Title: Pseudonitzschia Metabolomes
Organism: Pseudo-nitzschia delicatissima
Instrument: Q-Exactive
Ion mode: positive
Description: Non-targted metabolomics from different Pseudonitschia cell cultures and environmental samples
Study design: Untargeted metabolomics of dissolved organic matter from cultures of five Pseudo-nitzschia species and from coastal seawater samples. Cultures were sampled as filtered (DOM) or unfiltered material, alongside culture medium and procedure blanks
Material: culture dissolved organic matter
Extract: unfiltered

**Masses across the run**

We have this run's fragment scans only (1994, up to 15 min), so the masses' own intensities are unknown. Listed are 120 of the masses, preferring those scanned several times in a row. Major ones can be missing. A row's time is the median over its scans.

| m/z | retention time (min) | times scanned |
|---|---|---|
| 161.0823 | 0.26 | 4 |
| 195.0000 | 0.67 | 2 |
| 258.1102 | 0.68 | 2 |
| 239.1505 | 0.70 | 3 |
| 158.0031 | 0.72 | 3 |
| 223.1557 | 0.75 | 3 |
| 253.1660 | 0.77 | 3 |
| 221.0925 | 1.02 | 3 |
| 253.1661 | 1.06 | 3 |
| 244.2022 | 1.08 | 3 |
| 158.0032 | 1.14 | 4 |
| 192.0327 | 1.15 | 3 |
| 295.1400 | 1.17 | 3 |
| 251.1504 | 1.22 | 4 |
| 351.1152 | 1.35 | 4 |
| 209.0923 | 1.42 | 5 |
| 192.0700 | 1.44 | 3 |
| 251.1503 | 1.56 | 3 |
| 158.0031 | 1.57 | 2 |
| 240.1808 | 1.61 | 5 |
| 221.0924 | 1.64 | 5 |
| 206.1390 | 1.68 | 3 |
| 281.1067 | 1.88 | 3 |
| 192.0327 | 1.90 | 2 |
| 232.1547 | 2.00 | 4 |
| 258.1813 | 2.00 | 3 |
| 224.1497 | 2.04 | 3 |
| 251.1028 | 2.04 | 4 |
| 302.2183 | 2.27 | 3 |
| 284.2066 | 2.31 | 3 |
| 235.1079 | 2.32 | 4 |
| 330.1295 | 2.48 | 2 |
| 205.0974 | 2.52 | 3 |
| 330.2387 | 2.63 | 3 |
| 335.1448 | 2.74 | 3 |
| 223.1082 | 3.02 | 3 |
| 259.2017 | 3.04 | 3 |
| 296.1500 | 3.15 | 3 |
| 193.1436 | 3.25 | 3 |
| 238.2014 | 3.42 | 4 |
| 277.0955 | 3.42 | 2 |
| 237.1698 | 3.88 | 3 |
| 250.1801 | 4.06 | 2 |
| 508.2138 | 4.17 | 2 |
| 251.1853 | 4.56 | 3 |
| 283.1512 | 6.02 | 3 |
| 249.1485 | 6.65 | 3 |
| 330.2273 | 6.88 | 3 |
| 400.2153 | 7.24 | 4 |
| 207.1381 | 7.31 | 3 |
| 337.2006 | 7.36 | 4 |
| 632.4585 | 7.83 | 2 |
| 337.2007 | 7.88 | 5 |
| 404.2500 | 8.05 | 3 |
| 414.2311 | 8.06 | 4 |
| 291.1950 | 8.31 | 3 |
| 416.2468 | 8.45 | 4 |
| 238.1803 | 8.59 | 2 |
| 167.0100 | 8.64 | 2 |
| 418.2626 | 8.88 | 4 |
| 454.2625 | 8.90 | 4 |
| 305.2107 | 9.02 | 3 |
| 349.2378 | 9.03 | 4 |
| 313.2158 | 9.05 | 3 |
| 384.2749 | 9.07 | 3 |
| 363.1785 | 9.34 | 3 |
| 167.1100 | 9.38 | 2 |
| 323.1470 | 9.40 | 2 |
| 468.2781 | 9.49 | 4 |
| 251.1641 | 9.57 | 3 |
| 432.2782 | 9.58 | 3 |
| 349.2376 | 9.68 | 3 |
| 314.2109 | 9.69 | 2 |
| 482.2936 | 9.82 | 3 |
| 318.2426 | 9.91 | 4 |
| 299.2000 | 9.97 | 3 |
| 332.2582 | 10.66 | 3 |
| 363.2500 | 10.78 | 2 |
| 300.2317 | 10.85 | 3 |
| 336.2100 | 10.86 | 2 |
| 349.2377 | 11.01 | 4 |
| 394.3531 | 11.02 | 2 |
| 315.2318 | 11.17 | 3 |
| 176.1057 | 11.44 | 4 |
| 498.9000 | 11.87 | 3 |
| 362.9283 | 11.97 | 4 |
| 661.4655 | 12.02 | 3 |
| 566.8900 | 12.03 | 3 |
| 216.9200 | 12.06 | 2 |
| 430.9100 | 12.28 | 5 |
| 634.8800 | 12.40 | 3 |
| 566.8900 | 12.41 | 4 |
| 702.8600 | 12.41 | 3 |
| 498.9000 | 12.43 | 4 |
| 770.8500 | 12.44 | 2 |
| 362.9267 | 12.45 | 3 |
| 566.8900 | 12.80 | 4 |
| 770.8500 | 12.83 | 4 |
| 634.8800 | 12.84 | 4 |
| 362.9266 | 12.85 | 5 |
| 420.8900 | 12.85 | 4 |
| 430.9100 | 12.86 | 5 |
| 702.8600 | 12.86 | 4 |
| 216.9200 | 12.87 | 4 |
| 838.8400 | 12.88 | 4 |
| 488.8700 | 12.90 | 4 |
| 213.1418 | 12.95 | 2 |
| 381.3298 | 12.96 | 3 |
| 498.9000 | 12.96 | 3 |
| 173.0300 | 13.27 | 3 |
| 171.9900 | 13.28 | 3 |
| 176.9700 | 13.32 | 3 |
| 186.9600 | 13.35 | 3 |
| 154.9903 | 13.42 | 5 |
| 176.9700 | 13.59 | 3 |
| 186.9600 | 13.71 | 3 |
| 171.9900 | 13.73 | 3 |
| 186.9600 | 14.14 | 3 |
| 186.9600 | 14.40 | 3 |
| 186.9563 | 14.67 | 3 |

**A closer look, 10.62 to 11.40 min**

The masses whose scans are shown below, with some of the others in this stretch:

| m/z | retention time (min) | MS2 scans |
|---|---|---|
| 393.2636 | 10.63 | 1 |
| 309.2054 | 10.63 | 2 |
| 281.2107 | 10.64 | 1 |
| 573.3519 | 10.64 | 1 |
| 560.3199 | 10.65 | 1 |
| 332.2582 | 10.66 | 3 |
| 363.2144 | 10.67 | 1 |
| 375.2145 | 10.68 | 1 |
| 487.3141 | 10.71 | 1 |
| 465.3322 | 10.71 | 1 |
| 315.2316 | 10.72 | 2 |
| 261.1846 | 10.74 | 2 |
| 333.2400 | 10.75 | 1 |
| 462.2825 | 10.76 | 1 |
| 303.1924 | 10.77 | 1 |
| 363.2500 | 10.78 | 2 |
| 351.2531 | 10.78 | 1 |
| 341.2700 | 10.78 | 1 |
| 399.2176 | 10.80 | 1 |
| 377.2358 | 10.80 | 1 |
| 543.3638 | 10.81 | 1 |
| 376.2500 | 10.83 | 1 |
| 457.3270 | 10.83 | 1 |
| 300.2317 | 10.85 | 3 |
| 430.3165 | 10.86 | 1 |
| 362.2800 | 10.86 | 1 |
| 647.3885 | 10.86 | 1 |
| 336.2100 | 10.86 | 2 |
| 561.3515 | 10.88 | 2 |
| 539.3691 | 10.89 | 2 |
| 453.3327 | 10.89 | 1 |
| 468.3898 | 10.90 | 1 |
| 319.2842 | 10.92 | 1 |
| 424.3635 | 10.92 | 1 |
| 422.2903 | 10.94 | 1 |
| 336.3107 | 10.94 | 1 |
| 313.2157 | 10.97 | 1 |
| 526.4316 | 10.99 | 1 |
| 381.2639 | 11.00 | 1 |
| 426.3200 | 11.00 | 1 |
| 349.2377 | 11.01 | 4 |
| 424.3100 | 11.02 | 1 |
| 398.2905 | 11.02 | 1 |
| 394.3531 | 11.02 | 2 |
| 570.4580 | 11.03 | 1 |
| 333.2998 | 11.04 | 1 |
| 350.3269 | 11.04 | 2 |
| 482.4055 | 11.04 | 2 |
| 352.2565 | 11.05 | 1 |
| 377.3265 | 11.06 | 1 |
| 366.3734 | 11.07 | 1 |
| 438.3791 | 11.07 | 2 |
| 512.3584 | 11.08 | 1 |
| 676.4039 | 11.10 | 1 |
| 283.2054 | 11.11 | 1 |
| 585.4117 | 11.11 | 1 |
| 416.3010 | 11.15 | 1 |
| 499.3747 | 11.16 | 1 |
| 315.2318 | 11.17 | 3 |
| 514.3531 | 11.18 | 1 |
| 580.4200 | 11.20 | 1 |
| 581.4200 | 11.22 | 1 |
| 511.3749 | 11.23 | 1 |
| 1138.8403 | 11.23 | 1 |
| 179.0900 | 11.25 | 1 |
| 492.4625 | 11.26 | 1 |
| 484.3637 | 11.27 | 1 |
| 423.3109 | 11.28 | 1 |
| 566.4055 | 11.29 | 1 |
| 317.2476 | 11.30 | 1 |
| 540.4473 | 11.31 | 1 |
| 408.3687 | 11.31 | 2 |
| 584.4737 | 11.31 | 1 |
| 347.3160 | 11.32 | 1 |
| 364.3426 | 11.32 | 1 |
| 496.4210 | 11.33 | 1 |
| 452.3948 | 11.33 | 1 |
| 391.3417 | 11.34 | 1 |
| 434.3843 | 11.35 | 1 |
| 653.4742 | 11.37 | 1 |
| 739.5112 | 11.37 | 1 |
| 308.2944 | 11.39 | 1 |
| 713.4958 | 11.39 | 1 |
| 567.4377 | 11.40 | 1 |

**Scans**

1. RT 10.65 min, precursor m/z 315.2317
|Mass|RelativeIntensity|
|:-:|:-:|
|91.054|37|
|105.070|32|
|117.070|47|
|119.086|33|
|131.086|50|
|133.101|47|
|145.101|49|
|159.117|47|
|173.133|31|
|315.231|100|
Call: Fragments: 159.117 C12H15+, 145.101 C11H13+, 133.101 C10H13+, 131.086 C10H11+, 117.070 C9H9+, 91.054 C7H7+. A weak lead: FA 20:5;O methyl ester, C21H32O3, [M+H-H2O]+. Confidence 0.68.

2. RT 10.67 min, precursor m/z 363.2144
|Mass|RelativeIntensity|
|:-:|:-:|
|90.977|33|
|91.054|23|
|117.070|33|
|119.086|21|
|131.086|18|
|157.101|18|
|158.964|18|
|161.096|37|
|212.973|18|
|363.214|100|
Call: C19H32NaO5+; most likely C19H32O5 as [M+Na]+. No structure assigned. Another ion of the same compound would help confirm this. Confidence 0.73.

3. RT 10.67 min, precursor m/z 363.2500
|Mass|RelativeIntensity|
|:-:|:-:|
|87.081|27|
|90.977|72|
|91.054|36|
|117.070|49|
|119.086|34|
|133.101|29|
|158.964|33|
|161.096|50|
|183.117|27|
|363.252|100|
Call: C20H36NaO4+; most likely C20H36O4 as [M+Na]+. No structure assigned. A better scan would help confirm this. Confidence 0.70.

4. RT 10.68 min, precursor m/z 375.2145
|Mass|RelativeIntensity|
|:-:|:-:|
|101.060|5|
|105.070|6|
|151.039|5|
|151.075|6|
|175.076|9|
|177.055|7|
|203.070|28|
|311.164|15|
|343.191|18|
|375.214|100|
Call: Fragment formulas: 203.070 C12H11O3+, 177.055 C10H9O3+, 175.076 C11H11O2+, 151.075 C9H11O2+, 151.039 C8H7O3+, 105.070 C8H9+. Best ion formula, uncertain: C20H32NaO5+. Confidence 0.87.
Chance of each structure for C20H32O5 [M+Na]+: Thromboxane A2, CCCCCC(O)C=CC1OC2CC(O2)C1CC=CCCCC(=O)O, p=24% | CC=CC=CCCCCCCCC1(OC)C=CC(CC(=O)OC)OO1, p=8% | none of these, p=68%

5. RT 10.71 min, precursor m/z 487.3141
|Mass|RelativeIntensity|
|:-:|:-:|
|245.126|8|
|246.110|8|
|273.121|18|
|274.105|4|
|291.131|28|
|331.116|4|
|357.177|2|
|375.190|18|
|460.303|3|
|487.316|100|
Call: Ranked ion formulas (unconfirmed): C26H44N2NaO5+, score 0.10.

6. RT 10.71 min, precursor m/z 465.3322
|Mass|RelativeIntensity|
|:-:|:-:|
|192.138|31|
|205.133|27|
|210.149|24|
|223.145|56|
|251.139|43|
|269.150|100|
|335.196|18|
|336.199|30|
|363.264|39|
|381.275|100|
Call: Fragment formulas: 381.275 C21H37N2O4+, 269.150 C13H21N2O4+, 223.145 C12H19N2O2+. Best ion formula, uncertain: C26H45N2O5+. Confidence 0.60.

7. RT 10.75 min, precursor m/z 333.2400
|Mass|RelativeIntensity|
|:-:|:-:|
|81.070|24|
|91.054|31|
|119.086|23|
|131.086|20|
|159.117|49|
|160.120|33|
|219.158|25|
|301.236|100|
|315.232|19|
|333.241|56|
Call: Fragments with one fitting formula: 131.086 C10H11+, 119.086 C9H11+, 91.054 C7H7+, 81.070 C6H9+. Possible markers: 91.054 (benzyl or tropylium).

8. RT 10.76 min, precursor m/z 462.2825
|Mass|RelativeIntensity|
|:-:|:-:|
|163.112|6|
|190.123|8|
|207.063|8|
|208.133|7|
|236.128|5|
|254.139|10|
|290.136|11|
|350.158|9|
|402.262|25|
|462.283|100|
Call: Neutral losses: C2H4O2 to 402.262. Fragments: 402.262 C22H37NNaO4+, 350.158 C16H25NNaO6+, 290.136 C14H21NNaO4+, 254.139 C13H20NO4+. C24H41NNaO6+; most likely C24H41NO6 as [M+Na]+. No structure assigned. Confidence 0.85.

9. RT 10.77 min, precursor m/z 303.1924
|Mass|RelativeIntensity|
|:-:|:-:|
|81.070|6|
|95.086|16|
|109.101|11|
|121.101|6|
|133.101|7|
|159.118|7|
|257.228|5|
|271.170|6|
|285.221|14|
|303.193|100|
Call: Fragments with one fitting formula: 133.101 C10H13+, 121.101 C9H13+, 109.101 C8H13+, 95.086 C7H11+, 81.070 C6H9+.

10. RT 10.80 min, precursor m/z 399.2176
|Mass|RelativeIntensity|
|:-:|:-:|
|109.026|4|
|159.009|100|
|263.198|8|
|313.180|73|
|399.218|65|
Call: Fragments: 313.180 C15H30NaO3S+, 159.009 C4H8NaO3S+. Best ion formula, uncertain: C19H36NaO5S+. Confidence 0.71.

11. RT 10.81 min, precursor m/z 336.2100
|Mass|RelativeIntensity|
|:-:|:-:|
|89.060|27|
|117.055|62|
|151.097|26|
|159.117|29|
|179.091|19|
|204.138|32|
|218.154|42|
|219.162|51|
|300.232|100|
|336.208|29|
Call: Fragments with one fitting formula: 159.117 C12H15+, 117.055 C5H9O3+, 89.060 C4H9O2+. Possible markers: 89.060 (polyethylene glycol unit).

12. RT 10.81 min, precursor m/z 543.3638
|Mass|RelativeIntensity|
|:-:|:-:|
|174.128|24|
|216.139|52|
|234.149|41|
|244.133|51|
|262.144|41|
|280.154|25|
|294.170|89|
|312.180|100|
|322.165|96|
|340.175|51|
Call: C28H51N2O8+; most likely C28H47NO8 as [M+NH4]+. No structure assigned. Another ion of the same compound would help confirm this. Confidence 0.79.

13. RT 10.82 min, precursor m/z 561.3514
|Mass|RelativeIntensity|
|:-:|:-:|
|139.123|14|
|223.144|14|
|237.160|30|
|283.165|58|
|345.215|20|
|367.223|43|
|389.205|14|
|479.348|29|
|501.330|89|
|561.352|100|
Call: Neutral losses: C2H4O2 to 501.330. C29H50N2NaO7+; most likely C29H50N2O7 as [M+Na]+. No structure assigned. Another ion of the same compound would help confirm this. Confidence 0.71.

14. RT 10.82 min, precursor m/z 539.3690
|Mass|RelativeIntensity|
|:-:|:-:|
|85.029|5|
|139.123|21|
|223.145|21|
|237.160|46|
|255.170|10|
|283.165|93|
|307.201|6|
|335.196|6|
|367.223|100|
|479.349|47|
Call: Appears at about the same time as scan 13, and together they fit one molecule, C29H50N2O7, as [M+Na]+ there and [M+H]+ here. So this ion is probably C29H51N2O7+.

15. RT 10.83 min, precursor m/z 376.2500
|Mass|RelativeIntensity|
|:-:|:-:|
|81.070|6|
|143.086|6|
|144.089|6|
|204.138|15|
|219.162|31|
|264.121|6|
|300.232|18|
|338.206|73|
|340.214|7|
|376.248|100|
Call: Fragments with one fitting formula: 143.086 C11H11+, 81.070 C6H9+.

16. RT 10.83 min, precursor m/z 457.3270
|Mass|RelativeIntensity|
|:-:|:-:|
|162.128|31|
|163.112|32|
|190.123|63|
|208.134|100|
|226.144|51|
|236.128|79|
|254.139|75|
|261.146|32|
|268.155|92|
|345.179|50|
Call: Elutes with scan 8, and together they fit one molecule, C24H41NO6, as [M+Na]+ there and [M+NH4]+ here. The ion is then C24H45N2O6+.

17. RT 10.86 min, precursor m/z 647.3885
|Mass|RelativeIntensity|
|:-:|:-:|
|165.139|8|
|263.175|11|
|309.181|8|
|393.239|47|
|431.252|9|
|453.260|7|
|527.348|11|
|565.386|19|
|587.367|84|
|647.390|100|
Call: Neutral losses: C2H4O2 to 587.367. Fragments with one fitting formula: 165.139 C10H17N2+.

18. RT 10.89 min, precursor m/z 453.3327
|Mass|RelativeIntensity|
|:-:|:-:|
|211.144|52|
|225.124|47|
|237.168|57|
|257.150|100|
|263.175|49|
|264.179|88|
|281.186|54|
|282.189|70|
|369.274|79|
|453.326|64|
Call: Unassigned.

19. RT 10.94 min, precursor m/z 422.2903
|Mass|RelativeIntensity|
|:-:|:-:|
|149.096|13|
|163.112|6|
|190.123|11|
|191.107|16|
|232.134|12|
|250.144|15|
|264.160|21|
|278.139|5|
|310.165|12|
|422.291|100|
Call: Assigned product ions: 264.160 C15H22NO3+, 250.144 C14H20NO3+, 191.107 C12H15O2+, 149.096 C10H13O+. Best ion formula, uncertain: C24H40NO5+. Confidence 0.79.

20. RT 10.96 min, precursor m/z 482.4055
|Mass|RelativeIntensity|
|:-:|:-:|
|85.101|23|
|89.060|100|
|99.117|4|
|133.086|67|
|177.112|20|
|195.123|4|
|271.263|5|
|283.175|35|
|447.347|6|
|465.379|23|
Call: Fragment formulas: 465.379 C25H53O7+, 283.175 C12H27O7+, 85.101 C6H13+. C25H56NO7+; most likely C25H52O7 as [M+NH4]+. No structure assigned. Confidence 0.99. Likely class: Organooxygen compounds.

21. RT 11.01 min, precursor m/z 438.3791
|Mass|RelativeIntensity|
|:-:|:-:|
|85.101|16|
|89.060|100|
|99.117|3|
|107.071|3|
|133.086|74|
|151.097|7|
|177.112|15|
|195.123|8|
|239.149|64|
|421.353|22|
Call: Fragments: 421.353 C23H49O6+, 239.149 C10H23O6+, 195.123 C8H19O5+, 151.097 C6H15O4+, 85.101 C6H13+. C23H52NO6+; most likely C23H48O6 as [M+NH4]+. No structure assigned. Confidence 0.99. Likely class: Organooxygen compounds.

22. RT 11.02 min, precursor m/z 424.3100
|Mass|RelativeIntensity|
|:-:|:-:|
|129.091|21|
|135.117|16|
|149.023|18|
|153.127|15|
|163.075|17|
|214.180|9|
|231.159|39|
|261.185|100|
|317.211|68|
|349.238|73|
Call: Fragments with one fitting formula: 153.127 C10H17O+, 135.117 C10H15+, 129.091 C7H13O2+.

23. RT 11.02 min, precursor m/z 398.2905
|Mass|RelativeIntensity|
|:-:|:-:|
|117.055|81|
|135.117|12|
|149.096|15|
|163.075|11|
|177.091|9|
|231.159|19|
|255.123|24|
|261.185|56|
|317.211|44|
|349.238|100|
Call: C22H40NO5+; most likely C22H36O5 as [M+NH4]+. No structure assigned. Confidence 0.95.

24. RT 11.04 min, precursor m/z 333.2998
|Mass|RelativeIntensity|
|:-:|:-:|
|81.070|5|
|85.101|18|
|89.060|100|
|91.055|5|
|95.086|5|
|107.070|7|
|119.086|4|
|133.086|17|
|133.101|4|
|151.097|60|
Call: Assigned ions: 151.097 C6H15O4+, 107.070 C4H11O3+, 91.055 C7H7+, 85.101 C6H13+. [M+H]+ of C19H40O4; a weak lead is 2-[2-(2-tridecoxyethoxy)ethoxy]ethanol, CCCCCCCCCCCCCOCCOCCOCCO or something close to it. Confidence 0.51. Likely class: Organooxygen compounds.

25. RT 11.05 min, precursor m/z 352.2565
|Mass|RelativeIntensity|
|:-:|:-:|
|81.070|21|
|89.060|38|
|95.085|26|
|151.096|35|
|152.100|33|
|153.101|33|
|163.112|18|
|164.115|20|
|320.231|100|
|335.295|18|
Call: Neutral losses: CH4O to 320.231. Fragments with one fitting formula: 95.085 C7H11+, 89.060 C4H9O2+, 81.070 C6H9+. Possible markers: 89.060 (polyethylene glycol unit).

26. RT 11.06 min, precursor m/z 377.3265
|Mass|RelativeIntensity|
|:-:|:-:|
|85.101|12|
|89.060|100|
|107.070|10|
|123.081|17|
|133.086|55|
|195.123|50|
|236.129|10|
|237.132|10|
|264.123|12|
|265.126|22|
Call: Peaks explained: 195.123 C8H19O5+, 123.081 C8H11O+. C21H45O5+; most likely C21H44O5 as [M+H]+. No structure assigned. Confidence 0.95. Likely class: Organooxygen compounds.
Chance of each structure for C21H44O5 [M+H]+: 2-[2-[2-(2-tridecoxyethoxy)ethoxy]ethoxy]ethanol, CCCCCCCCCCCCCOCCOCCOCCOCCO, p=43% | 2-[2-[2-[2-(11-methyldodecoxy)ethoxy]ethoxy]ethoxy]ethanol, CC(C)CCCCCCCCCCOCCOCCOCCOCCO, p=5% | none of these, p=52%

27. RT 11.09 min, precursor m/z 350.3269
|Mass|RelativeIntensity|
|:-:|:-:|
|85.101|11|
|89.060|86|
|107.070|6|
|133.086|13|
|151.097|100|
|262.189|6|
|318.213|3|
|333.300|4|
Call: Comes out with scan 24, and the two masses fit one molecule, C19H40O4, as [M+H]+ there and [M+NH4]+ here. So this ion is probably C19H44NO4+.
Chance of each structure for C19H40O4 [M+NH4]+: 2-[2-(2-tridecoxyethoxy)ethoxy]ethanol, CCCCCCCCCCCCCOCCOCCOCCO, p=50% | 2-[2-(2-tridecan-2-yloxyethoxy)ethoxy]ethanol, CCCCCCCCCCCC(C)OCCOCCOCCO, p=9% | none of these, p=41%

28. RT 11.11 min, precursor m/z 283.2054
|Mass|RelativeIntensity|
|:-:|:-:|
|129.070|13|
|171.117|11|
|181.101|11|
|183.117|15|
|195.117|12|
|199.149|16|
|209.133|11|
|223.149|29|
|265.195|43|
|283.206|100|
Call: Composition C20H27O+; not identified further. Confidence 1.00.

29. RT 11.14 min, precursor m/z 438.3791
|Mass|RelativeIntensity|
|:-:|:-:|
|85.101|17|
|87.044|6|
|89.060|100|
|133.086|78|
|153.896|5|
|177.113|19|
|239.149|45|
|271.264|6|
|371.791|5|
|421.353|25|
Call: Peaks explained: 421.353 C23H49O6+, 239.149 C10H23O6+, 85.101 C6H13+. C23H52NO6+; most likely C23H48O6 as [M+NH4]+. No structure assigned. Confidence 0.98. Likely class: Organooxygen compounds.

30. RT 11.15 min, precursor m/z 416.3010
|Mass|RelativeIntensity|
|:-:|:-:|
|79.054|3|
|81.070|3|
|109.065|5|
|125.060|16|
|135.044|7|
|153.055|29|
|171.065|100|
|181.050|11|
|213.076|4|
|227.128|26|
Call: Composition C22H42NO6+; not identified further. Confidence 0.94. Likely class: Carboxylic acids and derivatives.

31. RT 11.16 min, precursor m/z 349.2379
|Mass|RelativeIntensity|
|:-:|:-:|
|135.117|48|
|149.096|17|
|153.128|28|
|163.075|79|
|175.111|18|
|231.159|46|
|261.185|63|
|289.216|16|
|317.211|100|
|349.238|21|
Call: Assigned product ions: 317.211 C20H29O3+, 261.185 C17H25O2+, 231.159 C12H23O4+, 163.075 C10H11O2+, 153.128 C10H17O+, 135.117 C10H15+. C21H33O4+; most likely C21H32O4 as [M+H]+. No structure assigned. Confidence 0.89.

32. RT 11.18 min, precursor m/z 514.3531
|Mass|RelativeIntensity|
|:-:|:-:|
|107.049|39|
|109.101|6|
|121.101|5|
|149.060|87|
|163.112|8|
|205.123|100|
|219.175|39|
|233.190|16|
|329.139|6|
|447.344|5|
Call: Assigned product ions: 205.123 C13H17O2+, 149.060 C9H9O2+. C31H48NO5+; most likely C31H44O5 as [M+NH4]+. No structure assigned. Confidence 0.86.
Chance of each structure for C31H44O5 [M+NH4]+: Cc1cc(CCC(=O)O)cc(C(C)(C)C)c1OC(=O)CCc1cc(C(C)(C)C)c(O)c(C(C)(C)C)c1, p=15% | none of these, p=85%

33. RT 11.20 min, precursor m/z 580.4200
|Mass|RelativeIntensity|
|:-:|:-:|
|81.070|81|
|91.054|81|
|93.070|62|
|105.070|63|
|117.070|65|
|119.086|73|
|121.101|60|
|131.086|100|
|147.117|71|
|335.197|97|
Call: Fragments with one fitting formula: 147.117 C11H15+, 131.086 C10H11+, 119.086 C9H11+, 91.054 C7H7+, 81.070 C6H9+. Possible markers: 91.054 (benzyl or tropylium).

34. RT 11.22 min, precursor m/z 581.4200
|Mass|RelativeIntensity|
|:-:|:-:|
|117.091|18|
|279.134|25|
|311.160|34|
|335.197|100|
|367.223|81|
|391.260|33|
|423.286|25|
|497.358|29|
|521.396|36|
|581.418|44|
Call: Best ion formula, uncertain: C32H62NaO5S+. Another ion of the same compound would help confirm this. Much of the strong signal is not assigned to this ion.

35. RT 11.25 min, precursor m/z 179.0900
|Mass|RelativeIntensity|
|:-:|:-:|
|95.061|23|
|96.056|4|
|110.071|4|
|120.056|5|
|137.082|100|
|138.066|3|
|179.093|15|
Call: Fragments with one fitting formula: 137.082 C6H9N4+, 95.061 C5H7N2+.

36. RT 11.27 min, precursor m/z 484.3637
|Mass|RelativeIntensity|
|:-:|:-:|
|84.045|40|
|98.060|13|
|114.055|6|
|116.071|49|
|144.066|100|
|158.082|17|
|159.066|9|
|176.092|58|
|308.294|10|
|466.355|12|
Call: Assigned ions: 176.092 C7H14NO4+, 158.082 C7H12NO3+, 144.066 C6H10NO3+, 116.071 C5H10NO2+, 98.060 C5H8NO+, 84.045 C4H6NO+. C27H50NO6+; most likely C27H49NO6 as [M+H]+. No structure assigned. Confidence 0.91. Likely class: Carboxylic acids and derivatives.
Chance of each structure for C27H49NO6 [M+H]+: CCCCCCCCC=CCCCCCCCC(O)CC(=O)NC(CCC(=O)OC)C(=O)OC (in silico), p=18% | none of these, p=82%

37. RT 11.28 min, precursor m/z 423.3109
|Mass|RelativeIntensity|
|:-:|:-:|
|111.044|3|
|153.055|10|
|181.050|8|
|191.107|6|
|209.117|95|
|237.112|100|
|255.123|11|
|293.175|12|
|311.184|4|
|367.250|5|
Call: Assigned ions: 237.112 C13H17O4+, 209.117 C12H17O3+. Composition C25H43O5+; not identified further. Confidence 0.93.

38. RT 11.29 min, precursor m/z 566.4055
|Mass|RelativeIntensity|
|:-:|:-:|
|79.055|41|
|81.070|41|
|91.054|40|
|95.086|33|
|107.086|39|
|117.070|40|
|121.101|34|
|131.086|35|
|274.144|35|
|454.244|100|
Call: Fragments with one fitting formula: 117.070 C9H9+, 107.086 C8H11+, 91.054 C7H7+, 81.070 C6H9+, 79.055 C6H7+. Possible markers: 91.054 (benzyl or tropylium).

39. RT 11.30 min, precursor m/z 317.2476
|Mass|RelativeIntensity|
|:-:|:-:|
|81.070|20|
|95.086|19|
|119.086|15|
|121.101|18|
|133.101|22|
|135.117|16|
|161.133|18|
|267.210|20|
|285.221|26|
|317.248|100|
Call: Peaks explained: 285.221 C20H29O+, 267.210 C20H27+, 133.101 C10H13+. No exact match. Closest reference: FA 20:5 ethyl ester ([M+H]+ 331.2632), shifted by -14.0157 (-CH2). Likely C21H32O2, observed as [M+H]+. Likely change: one CH2 fewer (demethylated form or lower homolog).

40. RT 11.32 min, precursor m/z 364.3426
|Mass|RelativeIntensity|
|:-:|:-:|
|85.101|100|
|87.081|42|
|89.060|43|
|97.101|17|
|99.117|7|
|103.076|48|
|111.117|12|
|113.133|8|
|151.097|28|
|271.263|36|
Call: Peaks explained: 103.076 C5H11O2+, 85.101 C6H13+. C20H46NO4+; most likely C20H42O4 as [M+NH4]+. No structure assigned. Confidence 0.90. Likely class: Organooxygen compounds.
Chance of each structure for C20H42O4 [M+NH4]+: 2-[2-(2-tetradecoxyethoxy)ethoxy]ethanol, CCCCCCCCCCCCCCOCCOCCOCCO, p=10% | CCCCCCCCCCCCOCCOCC(C)OCC(C)O (in silico), p=6% | none of these, p=84%

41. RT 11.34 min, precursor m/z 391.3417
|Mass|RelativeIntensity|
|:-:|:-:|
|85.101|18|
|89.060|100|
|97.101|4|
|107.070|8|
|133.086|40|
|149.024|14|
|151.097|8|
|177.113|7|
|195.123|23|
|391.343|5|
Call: Peaks explained: 195.123 C8H19O5+, 151.097 C6H15O4+, 85.101 C6H13+. Composition C22H47O5+; not identified further. Confidence 1.00. Likely class: Organooxygen compounds.

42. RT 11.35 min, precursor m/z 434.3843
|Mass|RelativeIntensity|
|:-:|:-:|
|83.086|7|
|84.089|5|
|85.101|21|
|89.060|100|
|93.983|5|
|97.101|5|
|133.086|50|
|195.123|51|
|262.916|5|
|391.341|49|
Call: Assigned ions: 391.341 C22H47O5+, 195.123 C8H19O5+, 85.101 C6H13+, 83.086 C6H11+. Composition C24H52NO5+; not identified further. Confidence 0.99. Likely class: Organooxygen compounds.

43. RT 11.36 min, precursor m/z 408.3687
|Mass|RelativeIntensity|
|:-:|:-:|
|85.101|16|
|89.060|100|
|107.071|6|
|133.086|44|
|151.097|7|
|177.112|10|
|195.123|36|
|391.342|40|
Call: Neutral losses: NH3 to 391.342. Assigned ions: 391.342 C22H47O5+, 195.123 C8H19O5+, 151.097 C6H15O4+, 85.101 C6H13+. [M+NH4]+ of C22H46O5; a weak lead is 2-[2-[2-(2-tetradecoxyethoxy)ethoxy]ethoxy]ethanol, CCCCCCCCCCCCCCOCCOCCOCCOCCO or something close to it. Confidence 0.69. Likely class: Organooxygen compounds.

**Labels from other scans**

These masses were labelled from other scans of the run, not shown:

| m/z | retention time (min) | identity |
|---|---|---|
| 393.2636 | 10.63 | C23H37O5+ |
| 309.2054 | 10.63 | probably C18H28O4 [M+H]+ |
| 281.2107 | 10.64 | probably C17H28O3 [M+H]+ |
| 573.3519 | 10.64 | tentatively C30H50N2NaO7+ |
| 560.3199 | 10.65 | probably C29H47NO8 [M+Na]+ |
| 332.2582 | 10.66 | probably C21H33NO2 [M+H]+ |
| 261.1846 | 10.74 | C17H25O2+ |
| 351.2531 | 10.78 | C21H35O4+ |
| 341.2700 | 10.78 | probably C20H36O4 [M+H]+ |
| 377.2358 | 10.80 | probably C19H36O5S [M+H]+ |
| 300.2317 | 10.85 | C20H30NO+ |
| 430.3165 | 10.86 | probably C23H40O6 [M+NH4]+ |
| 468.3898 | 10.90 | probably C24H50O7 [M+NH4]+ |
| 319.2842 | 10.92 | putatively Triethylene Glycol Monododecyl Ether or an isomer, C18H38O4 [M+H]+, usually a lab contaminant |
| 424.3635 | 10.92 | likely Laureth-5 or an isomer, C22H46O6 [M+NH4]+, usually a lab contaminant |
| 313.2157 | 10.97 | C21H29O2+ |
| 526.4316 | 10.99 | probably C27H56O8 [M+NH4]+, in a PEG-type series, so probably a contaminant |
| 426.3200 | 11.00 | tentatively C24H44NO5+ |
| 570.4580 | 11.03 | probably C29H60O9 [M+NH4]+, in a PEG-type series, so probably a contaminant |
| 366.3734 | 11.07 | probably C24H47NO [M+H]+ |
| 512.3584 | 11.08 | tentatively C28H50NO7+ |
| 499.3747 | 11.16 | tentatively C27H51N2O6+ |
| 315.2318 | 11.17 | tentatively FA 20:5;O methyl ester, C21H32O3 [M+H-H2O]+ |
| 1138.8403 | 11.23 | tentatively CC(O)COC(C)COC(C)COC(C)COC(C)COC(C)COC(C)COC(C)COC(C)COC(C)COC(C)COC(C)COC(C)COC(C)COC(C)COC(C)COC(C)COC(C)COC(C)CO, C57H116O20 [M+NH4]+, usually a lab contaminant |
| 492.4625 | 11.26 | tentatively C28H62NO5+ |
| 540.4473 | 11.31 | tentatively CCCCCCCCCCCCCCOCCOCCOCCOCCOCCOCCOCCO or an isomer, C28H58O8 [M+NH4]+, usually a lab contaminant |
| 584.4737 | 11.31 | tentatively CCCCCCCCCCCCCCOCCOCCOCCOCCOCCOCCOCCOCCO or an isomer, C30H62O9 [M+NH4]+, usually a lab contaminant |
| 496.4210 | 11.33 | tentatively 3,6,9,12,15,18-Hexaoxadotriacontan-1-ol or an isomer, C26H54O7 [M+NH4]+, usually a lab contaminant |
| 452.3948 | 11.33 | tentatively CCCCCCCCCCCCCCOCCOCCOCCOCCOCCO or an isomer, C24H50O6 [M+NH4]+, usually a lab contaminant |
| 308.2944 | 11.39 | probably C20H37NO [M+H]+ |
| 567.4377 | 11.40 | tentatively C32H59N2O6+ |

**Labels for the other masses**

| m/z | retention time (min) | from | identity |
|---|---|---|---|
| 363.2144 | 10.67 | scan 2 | probably C19H32O5 [M+Na]+ |
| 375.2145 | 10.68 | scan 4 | tentatively C20H32NaO5+ |
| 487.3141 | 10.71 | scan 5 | unknown |
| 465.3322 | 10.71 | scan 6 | tentatively C26H45N2O5+ |
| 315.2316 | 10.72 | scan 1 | tentatively FA 20:5;O methyl ester, C21H32O3 [M+H-H2O]+ |
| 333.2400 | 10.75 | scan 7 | unknown |
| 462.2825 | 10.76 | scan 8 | probably C24H41NO6 [M+Na]+ |
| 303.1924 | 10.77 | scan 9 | unknown |
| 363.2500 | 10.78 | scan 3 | probably C20H36O4 [M+Na]+ |
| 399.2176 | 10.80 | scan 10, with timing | probably [M+Na]+ of the molecule that gives 377.2358 (C19H36O5S) |
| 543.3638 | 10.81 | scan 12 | probably C28H47NO8 [M+NH4]+ |
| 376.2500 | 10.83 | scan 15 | unknown |
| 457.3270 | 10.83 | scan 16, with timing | probably [M+NH4]+ of the molecule that gives 462.2825 (C24H41NO6) |
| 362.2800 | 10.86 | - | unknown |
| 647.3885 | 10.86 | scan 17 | unknown |
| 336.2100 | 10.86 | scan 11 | unknown |
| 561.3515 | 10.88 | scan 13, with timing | probably [M+Na]+ of the molecule that gives 539.3691 (C29H50N2O7) |
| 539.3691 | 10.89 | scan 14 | probably C29H50N2O7 [M+H]+ |
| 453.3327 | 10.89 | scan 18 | unknown |
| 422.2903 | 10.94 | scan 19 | tentatively C24H40NO5+ |
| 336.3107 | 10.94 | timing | probably [M+NH4]+ of the molecule that gives 319.2842 (putatively Triethylene Glycol Monododecyl Ether or an isomer), usually a lab contaminant |
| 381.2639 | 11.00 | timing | probably [M+H]+ of the molecule that gives 398.2905 (C22H36O5) |
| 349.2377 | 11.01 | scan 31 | probably C21H32O4 [M+H]+ |
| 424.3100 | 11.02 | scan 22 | unknown |
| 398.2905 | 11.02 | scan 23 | probably C22H36O5 [M+NH4]+ |
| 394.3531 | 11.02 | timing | probably [M+NH4]+ of the molecule that gives 377.3265 (C21H44O5) |
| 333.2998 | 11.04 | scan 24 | tentatively 2-[2-(2-tridecoxyethoxy)ethoxy]ethanol or an isomer, C19H40O4 [M+H]+, usually a lab contaminant |
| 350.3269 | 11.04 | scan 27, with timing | probably [M+NH4]+ of the molecule that gives 333.2998 (tentatively 2-[2-(2-tridecoxyethoxy)ethoxy]ethanol or an isomer), usually a lab contaminant |
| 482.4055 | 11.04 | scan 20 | probably C25H52O7 [M+NH4]+, in a PEG-type series, so probably a contaminant |
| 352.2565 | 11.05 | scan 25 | unknown |
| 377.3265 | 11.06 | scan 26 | probably C21H44O5 [M+H]+ |
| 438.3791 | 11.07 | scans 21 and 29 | probably C23H48O6 [M+NH4]+, in a PEG-type series, so probably a contaminant |
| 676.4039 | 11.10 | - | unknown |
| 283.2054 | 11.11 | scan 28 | C20H27O+ |
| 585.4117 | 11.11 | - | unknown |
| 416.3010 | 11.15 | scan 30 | C22H42NO6+ |
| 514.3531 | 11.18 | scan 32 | probably C31H44O5 [M+NH4]+ |
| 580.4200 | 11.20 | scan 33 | unknown |
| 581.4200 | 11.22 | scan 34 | tentatively C32H62NaO5S+ (the spectrum may be mixed) |
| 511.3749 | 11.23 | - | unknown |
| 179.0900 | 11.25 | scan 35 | unknown |
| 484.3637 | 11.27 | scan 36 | probably C27H49NO6 [M+H]+ |
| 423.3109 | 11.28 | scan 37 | C25H43O5+ |
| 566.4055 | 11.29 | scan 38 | unknown |
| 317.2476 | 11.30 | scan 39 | probably C21H32O2 [M+H]+ |
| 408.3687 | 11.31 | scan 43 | tentatively 2-[2-[2-(2-tetradecoxyethoxy)ethoxy]ethoxy]ethanol or an isomer, C22H46O5 [M+NH4]+, usually a lab contaminant |
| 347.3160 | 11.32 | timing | probably [M+H]+ of the molecule that gives 364.3426 (C20H42O4), in a PEG-type series, so probably a contaminant |
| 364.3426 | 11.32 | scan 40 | probably C20H42O4 [M+NH4]+, in a PEG-type series, so probably a contaminant |
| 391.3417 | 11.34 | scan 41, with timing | probably [M+H]+ of the molecule that gives 408.3687 (C22H46O5), usually a lab contaminant |
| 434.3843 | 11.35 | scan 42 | C24H52NO5+ |
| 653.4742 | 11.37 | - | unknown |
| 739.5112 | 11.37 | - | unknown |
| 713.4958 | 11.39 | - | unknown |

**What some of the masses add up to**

- At 10.76 min, 2 masses probably come from one molecule, C24H41NO6: 462.2825 [M+Na]+ and 457.3270 [M+NH4]+.
- At 10.80 min, 2 masses probably come from one molecule, C19H36O5S: 377.2358 [M+H]+ and 399.2176 [M+Na]+.
- At 10.89 min, 2 masses probably come from one molecule, C29H50N2O7: 539.3691 [M+H]+ and 561.3515 [M+Na]+.
- At 10.92 min, 2 masses probably come from one molecule, putatively Triethylene Glycol Monododecyl Ether or an isomer (C18H38O4), usually a lab contaminant: 319.2842 [M+H]+ and 336.3107 [M+NH4]+.
- At 11.02 min, 2 masses probably come from one molecule, C22H36O5: 398.2905 [M+NH4]+ and 381.2639 [M+H]+.
- At 11.04 min, 2 masses probably come from one molecule, tentatively 2-[2-(2-tridecoxyethoxy)ethoxy]ethanol or an isomer (C19H40O4), usually a lab contaminant: 333.2998 [M+H]+ and 350.3269 [M+NH4]+.
- At 11.06 min, 2 masses probably come from one molecule, C21H44O5: 377.3265 [M+H]+ and 394.3531 [M+NH4]+.
- At 11.31 min, 2 masses probably come from one molecule, tentatively 2-[2-[2-(2-tetradecoxyethoxy)ethoxy]ethoxy]ethanol or an isomer (C22H46O5), usually a lab contaminant: 408.3687 [M+NH4]+ and 391.3417 [M+H]+.
- At 11.32 min, 2 masses probably come from one molecule, C20H42O4, in a PEG-type series, so probably a contaminant: 364.3426 [M+NH4]+ and 347.3160 [M+H]+.